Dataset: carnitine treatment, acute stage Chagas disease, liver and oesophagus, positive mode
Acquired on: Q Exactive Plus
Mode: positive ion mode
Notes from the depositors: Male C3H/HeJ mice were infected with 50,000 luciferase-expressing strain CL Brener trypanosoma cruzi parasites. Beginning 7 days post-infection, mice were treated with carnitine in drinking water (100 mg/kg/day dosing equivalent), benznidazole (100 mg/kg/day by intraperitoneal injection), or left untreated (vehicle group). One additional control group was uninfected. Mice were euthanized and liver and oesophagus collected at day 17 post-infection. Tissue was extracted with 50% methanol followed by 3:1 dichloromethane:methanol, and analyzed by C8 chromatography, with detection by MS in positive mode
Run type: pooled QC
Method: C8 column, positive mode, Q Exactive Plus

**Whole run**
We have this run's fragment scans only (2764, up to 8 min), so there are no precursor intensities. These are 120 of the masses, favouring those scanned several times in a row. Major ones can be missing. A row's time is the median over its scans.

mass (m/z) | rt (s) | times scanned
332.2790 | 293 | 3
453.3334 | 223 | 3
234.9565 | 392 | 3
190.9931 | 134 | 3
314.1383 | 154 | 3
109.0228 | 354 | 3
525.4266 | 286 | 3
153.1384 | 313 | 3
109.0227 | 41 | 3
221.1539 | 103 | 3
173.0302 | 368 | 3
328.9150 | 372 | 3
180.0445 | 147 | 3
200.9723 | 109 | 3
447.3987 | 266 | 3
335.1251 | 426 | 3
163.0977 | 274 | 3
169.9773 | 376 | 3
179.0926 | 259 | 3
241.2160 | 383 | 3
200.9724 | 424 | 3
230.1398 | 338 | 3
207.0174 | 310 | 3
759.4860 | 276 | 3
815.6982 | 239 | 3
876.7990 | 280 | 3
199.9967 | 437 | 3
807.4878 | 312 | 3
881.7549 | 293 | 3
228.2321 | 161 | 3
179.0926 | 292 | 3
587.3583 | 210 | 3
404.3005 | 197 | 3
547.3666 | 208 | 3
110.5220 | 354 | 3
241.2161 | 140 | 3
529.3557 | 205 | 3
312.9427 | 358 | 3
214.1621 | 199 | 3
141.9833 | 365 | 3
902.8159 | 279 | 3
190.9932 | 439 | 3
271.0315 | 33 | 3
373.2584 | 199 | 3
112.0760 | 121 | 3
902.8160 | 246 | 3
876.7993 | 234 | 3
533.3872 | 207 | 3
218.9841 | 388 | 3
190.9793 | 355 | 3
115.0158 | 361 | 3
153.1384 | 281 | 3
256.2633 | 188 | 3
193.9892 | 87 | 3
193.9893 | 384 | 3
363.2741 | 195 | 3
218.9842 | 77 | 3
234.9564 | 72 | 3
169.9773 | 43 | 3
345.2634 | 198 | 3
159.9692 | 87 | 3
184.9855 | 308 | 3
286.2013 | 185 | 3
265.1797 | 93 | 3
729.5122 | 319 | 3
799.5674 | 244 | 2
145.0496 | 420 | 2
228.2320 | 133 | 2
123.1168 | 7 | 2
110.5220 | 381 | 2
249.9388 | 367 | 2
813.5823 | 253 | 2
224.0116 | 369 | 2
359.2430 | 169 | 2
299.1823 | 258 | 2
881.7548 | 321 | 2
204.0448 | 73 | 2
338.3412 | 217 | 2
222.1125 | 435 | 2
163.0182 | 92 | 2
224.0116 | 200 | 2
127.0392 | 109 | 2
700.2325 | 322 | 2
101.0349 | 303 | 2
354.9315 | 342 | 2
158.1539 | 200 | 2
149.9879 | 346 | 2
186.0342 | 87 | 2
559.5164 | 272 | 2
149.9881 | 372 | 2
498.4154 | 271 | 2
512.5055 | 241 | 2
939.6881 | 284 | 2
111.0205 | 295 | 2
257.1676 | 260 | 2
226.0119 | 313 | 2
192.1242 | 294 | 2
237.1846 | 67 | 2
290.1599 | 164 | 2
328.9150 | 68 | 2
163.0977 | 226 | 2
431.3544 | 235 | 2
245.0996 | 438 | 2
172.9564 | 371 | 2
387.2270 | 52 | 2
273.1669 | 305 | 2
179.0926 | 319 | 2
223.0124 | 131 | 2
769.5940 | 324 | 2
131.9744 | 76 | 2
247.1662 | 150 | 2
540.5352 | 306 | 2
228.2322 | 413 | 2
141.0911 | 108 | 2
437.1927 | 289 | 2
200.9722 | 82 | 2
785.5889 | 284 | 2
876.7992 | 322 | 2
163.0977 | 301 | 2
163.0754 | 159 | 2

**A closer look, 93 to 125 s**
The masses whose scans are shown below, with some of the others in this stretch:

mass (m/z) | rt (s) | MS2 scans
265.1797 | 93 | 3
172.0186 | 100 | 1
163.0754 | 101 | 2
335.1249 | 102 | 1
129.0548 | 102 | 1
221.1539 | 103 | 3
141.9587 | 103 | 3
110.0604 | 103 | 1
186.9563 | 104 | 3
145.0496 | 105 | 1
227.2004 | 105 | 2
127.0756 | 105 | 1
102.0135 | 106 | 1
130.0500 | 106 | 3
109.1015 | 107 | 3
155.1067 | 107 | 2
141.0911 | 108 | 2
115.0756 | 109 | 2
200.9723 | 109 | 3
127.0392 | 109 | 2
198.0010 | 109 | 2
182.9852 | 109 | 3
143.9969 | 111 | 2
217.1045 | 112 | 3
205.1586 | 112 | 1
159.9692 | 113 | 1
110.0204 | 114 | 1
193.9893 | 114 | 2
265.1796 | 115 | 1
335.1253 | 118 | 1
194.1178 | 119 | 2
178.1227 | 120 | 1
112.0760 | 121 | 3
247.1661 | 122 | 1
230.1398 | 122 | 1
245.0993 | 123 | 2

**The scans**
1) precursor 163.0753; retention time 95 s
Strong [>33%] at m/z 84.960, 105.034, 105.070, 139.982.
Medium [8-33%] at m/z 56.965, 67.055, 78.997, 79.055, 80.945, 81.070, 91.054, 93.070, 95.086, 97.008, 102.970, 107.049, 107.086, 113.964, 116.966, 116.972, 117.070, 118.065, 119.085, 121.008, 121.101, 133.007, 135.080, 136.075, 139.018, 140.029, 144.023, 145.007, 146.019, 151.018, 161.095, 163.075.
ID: Tentative composition C10H11O2+. Much of the strong signal is not assigned to this ion.

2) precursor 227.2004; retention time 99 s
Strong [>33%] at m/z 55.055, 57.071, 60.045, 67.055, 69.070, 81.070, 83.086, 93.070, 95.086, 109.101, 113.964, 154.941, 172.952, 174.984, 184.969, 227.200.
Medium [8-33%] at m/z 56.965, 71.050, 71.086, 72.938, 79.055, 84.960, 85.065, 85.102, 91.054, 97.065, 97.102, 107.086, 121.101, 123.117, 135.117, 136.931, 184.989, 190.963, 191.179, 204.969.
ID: Ion C14H27O2+, likely [M+H]+ of C14H26O2; structure open.
Peak assignments: m/z 55.055 C4H7+; m/z 57.071 C4H9+; m/z 67.055 C5H7+; m/z 69.070 C5H9+; m/z 71.050 C4H7O+; m/z 71.086 C5H11+; m/z 79.055 C6H7+; m/z 81.070 C6H9+; m/z 83.086 C6H11+; m/z 85.065 C5H9O+; m/z 85.102 C6H13+; m/z 91.054 C7H7+; m/z 93.070 C7H9+; m/z 95.086 C7H11+; m/z 97.065 C6H9O+; m/z 97.102 C7H13+; m/z 107.086 C8H11+; m/z 109.101 C8H13+; m/z 121.101 C9H13+; m/z 123.117 C9H15+; m/z 191.179 C14H23+; m/z 227.200 C14H27O2+ precursor

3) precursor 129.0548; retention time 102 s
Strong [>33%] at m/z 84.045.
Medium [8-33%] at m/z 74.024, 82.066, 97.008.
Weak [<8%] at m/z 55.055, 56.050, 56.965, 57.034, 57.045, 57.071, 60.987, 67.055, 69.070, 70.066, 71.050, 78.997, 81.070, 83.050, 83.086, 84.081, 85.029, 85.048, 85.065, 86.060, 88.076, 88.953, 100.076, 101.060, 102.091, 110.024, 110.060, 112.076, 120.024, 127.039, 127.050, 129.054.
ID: Tentative composition C6H9O3+. Much of the strong signal is not assigned to this ion.

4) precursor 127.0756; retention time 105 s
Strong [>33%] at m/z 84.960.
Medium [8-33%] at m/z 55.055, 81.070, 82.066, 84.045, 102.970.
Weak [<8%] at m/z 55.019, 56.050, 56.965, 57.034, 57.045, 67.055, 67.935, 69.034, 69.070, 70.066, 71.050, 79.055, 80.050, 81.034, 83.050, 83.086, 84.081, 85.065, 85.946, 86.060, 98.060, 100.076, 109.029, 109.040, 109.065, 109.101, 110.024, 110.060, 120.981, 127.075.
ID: Tentative composition C7H11O2+. This ion alone may not settle the call. Much of the strong signal is not assigned to this ion.

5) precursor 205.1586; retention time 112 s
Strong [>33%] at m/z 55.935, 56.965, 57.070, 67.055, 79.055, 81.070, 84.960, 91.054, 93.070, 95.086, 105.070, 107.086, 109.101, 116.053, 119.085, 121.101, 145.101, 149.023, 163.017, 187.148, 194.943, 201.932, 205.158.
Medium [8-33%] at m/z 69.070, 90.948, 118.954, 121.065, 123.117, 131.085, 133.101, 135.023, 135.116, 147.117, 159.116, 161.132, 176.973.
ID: The ion is C14H21O+.
Structure candidates for C14H20O [M+H]+, most likely first: CC(=O)C=CC=C1C2CCC(C2)C1(C)C 0.10; 12-nor-Preziza-7(15)-en-2-one, C=C1C2CCC3(C2)C(=O)CCC3C1(C)C 0.08; C=C1C2CCC(=O)C23CCC(C3)C1(C)C 0.04; other 0.78
Peak assignments: m/z 57.070 C4H9+; m/z 67.055 C5H7+; m/z 69.070 C5H9+; m/z 79.055 C6H7+; m/z 81.070 C6H9+; m/z 91.054 C7H7+; m/z 93.070 C7H9+; m/z 95.086 C7H11+; m/z 105.070 C8H9+; m/z 107.086 C8H11+; m/z 109.101 C8H13+; m/z 119.085 C9H11+; m/z 121.065 C8H9O+; m/z 121.101 C9H13+; m/z 123.117 C9H15+; m/z 131.085 C10H11+; m/z 133.101 C10H13+; m/z 135.116 C10H15+; m/z 145.101 C11H13+; m/z 147.117 C11H15+; m/z 159.116 C12H15+; m/z 161.132 C12H17+; m/z 187.148 C14H19+; m/z 205.158 C14H21O+ precursor

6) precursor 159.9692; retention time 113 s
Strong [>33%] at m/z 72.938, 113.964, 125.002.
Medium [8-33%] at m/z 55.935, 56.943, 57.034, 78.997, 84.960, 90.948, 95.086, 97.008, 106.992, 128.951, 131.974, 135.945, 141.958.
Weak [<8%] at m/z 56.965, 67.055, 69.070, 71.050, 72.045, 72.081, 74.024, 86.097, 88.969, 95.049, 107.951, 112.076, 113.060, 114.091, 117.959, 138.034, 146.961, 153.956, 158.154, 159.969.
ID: Likely inorganic or metal-containing ion.

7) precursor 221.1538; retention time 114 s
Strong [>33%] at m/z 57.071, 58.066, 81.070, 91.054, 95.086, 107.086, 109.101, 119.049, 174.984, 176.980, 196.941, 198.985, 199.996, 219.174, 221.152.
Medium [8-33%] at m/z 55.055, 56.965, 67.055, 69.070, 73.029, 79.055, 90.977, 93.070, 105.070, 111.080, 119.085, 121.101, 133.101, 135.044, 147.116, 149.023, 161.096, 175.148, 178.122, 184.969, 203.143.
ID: Tentative composition C14H21O2+.
Peak assignments: m/z 55.055 C4H7+; m/z 57.071 C4H9+; m/z 67.055 C5H7+; m/z 69.070 C5H9+; m/z 73.029 C3H5O2+; m/z 79.055 C6H7+; m/z 81.070 C6H9+; m/z 91.054 C7H7+; m/z 93.070 C7H9+; m/z 95.086 C7H11+; m/z 105.070 C8H9+; m/z 107.086 C8H11+; m/z 109.101 C8H13+; m/z 111.080 C7H11O+; m/z 119.049 C8H7O+; m/z 119.085 C9H11+; m/z 121.101 C9H13+; m/z 133.101 C10H13+; m/z 135.044 C8H7O2+; m/z 147.116 C11H15+; m/z 161.096 C11H13O+; m/z 175.148 C13H19+; m/z 203.143 C14H19O+; m/z 221.152 C14H21O2+ precursor

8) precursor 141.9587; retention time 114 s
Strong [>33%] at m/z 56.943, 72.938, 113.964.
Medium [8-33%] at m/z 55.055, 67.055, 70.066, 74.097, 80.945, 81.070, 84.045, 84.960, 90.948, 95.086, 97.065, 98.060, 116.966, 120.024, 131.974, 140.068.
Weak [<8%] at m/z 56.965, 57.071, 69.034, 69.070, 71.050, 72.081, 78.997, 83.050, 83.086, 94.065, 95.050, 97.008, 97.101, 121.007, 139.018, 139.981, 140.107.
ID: Probably not a sample metabolite as such: iron adduct ion, FeC3H4NO2+.

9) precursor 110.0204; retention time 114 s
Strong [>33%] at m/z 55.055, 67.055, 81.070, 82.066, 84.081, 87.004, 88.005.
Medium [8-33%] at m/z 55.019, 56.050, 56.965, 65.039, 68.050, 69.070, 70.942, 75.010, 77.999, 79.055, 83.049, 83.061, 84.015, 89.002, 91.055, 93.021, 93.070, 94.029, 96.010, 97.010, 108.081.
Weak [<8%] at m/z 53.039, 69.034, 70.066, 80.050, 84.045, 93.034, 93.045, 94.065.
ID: By mass alone: 65.039 C5H5+, 55.019 C3H3O+.

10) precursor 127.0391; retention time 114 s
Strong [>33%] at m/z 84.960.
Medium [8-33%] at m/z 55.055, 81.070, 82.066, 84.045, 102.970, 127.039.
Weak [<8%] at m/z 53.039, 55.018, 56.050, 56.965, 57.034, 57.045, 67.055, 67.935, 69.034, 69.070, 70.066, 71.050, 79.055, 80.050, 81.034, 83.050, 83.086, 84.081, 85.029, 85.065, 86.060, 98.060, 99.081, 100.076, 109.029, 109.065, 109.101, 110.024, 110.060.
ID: The ion is C6H7O3+. A better scan would help confirm this. Much of the strong signal is not assigned to this ion.

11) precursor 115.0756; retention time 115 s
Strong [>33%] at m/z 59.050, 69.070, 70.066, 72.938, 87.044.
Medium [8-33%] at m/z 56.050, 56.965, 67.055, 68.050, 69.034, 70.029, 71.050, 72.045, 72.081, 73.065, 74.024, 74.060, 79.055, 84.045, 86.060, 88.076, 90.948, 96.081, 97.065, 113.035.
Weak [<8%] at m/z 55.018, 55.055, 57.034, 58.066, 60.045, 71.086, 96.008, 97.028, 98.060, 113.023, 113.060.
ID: Mass differences fit H2O to 97.065, C2H4 to 87.044, 2 H2O to 79.055, CH2O2 to 69.070. By mass alone: 113.060 C6H9O2+, 97.065 C6H9O+, 87.044 C4H7O2+, 86.060 C4H8NO+, 84.045 C4H6NO+, 74.060 C3H8NO+, 73.065 C4H9O+, 72.045 C3H6NO+, 71.086 C5H11+, 71.050 C4H7O+, 70.066 C4H8N+, 70.029 C3H4NO+, 69.070 C5H9+, 69.034 C4H5O+, 68.050 C4H6N+, 67.055 C5H7+, 60.045 C2H6NO+, 59.050 C3H7O+, 58.066 C3H8N+, 57.034 C3H5O+, 56.050 C3H6N+, 55.055 C4H7+, 55.018 C3H3O+.

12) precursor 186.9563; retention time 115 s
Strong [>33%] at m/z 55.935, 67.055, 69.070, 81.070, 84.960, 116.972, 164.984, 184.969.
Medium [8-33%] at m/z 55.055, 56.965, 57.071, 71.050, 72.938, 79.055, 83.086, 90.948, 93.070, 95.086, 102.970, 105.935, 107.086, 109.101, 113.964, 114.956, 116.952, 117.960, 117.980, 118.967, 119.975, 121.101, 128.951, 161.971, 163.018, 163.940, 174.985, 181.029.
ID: Likely inorganic or metal-containing ion. A better scan would help confirm this.

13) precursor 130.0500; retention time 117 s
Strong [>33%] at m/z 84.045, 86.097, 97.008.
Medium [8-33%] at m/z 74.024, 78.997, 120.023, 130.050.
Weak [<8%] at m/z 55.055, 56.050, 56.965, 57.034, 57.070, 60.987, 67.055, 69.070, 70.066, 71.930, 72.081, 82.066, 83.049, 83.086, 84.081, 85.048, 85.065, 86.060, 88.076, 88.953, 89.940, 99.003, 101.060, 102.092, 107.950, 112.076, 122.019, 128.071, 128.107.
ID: [M+H]+ of C5H7NO3; probably Pyroglutamic acid, O=C1CCC(C(=O)O)N1 or a near isomer. Likely class: Carboxylic acids and derivatives.
Structure candidates for C5H7NO3 [M+H]+, most likely first: Pyroglutamic acid, O=C1CCC(C(=O)O)N1 0.37; 4-hydroxy-2,3-dihydro-1H-pyrrole-2-carboxylic acid, O=C(O)C1CC(O)=CN1 0.03; other 0.60
Peak assignments: m/z 55.055 C4H7+; m/z 56.050 C3H6N+; m/z 74.024 C2H4NO2+; m/z 84.045 C4H6NO+; m/z 130.050 C5H8NO3+ precursor

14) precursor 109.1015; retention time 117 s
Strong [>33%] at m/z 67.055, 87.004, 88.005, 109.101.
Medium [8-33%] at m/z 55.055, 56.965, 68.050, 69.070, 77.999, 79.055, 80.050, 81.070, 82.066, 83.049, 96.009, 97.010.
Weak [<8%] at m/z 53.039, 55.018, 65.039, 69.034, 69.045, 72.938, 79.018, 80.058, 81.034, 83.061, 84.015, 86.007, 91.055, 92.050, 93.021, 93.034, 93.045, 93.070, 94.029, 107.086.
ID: The ion is C8H13+. Possibly formed in the source.

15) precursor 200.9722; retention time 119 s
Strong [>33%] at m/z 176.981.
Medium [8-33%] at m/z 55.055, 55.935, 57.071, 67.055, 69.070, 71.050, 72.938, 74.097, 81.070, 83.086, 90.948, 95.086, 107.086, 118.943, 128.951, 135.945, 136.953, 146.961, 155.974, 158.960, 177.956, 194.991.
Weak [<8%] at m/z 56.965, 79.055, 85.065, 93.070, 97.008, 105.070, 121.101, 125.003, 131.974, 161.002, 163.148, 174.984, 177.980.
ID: Likely inorganic or metal-containing ion.

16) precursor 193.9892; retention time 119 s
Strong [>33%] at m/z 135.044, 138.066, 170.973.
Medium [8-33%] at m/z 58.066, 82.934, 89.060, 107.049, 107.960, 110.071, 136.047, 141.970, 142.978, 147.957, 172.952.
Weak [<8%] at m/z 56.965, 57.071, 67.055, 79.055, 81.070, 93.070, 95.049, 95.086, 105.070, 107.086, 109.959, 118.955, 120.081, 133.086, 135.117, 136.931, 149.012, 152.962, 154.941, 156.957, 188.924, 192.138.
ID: No confident match or formula.

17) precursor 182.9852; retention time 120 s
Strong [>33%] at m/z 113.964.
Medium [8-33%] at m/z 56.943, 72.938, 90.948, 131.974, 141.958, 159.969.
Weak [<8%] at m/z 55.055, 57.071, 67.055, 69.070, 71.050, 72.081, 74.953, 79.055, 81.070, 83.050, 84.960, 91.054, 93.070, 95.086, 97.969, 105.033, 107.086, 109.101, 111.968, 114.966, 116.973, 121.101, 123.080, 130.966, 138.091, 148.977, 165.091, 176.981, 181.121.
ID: Likely inorganic or metal-containing ion.

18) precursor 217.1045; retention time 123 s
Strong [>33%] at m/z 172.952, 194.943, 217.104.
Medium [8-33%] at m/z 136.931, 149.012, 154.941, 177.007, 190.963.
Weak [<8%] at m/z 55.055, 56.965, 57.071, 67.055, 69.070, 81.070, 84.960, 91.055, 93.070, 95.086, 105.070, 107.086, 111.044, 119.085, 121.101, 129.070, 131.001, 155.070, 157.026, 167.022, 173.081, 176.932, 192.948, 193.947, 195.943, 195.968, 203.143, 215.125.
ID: Likely inorganic or metal-containing ion. A better scan would help confirm this.

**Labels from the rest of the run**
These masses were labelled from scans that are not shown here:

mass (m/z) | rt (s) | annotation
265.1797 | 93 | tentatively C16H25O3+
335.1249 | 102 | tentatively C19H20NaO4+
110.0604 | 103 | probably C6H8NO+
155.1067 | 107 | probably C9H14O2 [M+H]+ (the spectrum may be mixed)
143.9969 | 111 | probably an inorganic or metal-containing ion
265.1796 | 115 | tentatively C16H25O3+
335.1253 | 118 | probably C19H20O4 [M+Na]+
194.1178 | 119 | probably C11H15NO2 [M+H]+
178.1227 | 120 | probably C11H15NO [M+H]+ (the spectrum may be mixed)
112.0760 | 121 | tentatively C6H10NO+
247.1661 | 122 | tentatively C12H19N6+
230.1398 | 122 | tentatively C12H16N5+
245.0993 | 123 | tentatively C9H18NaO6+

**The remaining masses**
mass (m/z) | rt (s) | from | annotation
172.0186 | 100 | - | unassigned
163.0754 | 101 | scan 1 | tentatively C10H11O2+ (the spectrum may be mixed)
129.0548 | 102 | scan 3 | tentatively C6H9O3+ (the spectrum may be mixed)
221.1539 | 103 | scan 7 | tentatively C14H21O2+
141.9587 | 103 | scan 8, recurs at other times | probably an iron adduct ion (perhaps background, or a peak's tail)
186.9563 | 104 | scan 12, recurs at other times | probably an inorganic or metal-containing ion (perhaps background, or a peak's tail)
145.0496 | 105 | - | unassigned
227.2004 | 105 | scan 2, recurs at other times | probably C14H26O2 [M+H]+ (perhaps background, or a peak's tail)
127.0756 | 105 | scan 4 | tentatively C7H11O2+ (the spectrum may be mixed)
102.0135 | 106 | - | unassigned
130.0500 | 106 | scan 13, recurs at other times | likely Pyroglutamic acid or an isomer, C5H7NO3 [M+H]+ (perhaps background, or a peak's tail)
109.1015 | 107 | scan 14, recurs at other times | probably C8H13+ (perhaps background, or a peak's tail)
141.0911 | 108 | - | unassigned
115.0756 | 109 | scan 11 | unassigned
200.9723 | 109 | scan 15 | probably an inorganic or metal-containing ion
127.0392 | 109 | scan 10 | probably C6H7O3+ (the spectrum may be mixed)
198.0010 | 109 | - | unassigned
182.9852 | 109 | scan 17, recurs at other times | probably an inorganic or metal-containing ion (perhaps background, or a peak's tail)
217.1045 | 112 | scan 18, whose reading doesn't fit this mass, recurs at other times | unassigned (perhaps background, or a peak's tail)
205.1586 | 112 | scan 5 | C14H21O+
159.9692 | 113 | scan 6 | probably an inorganic or metal-containing ion
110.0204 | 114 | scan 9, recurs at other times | unassigned (perhaps background, or a peak's tail)
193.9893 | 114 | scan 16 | unassigned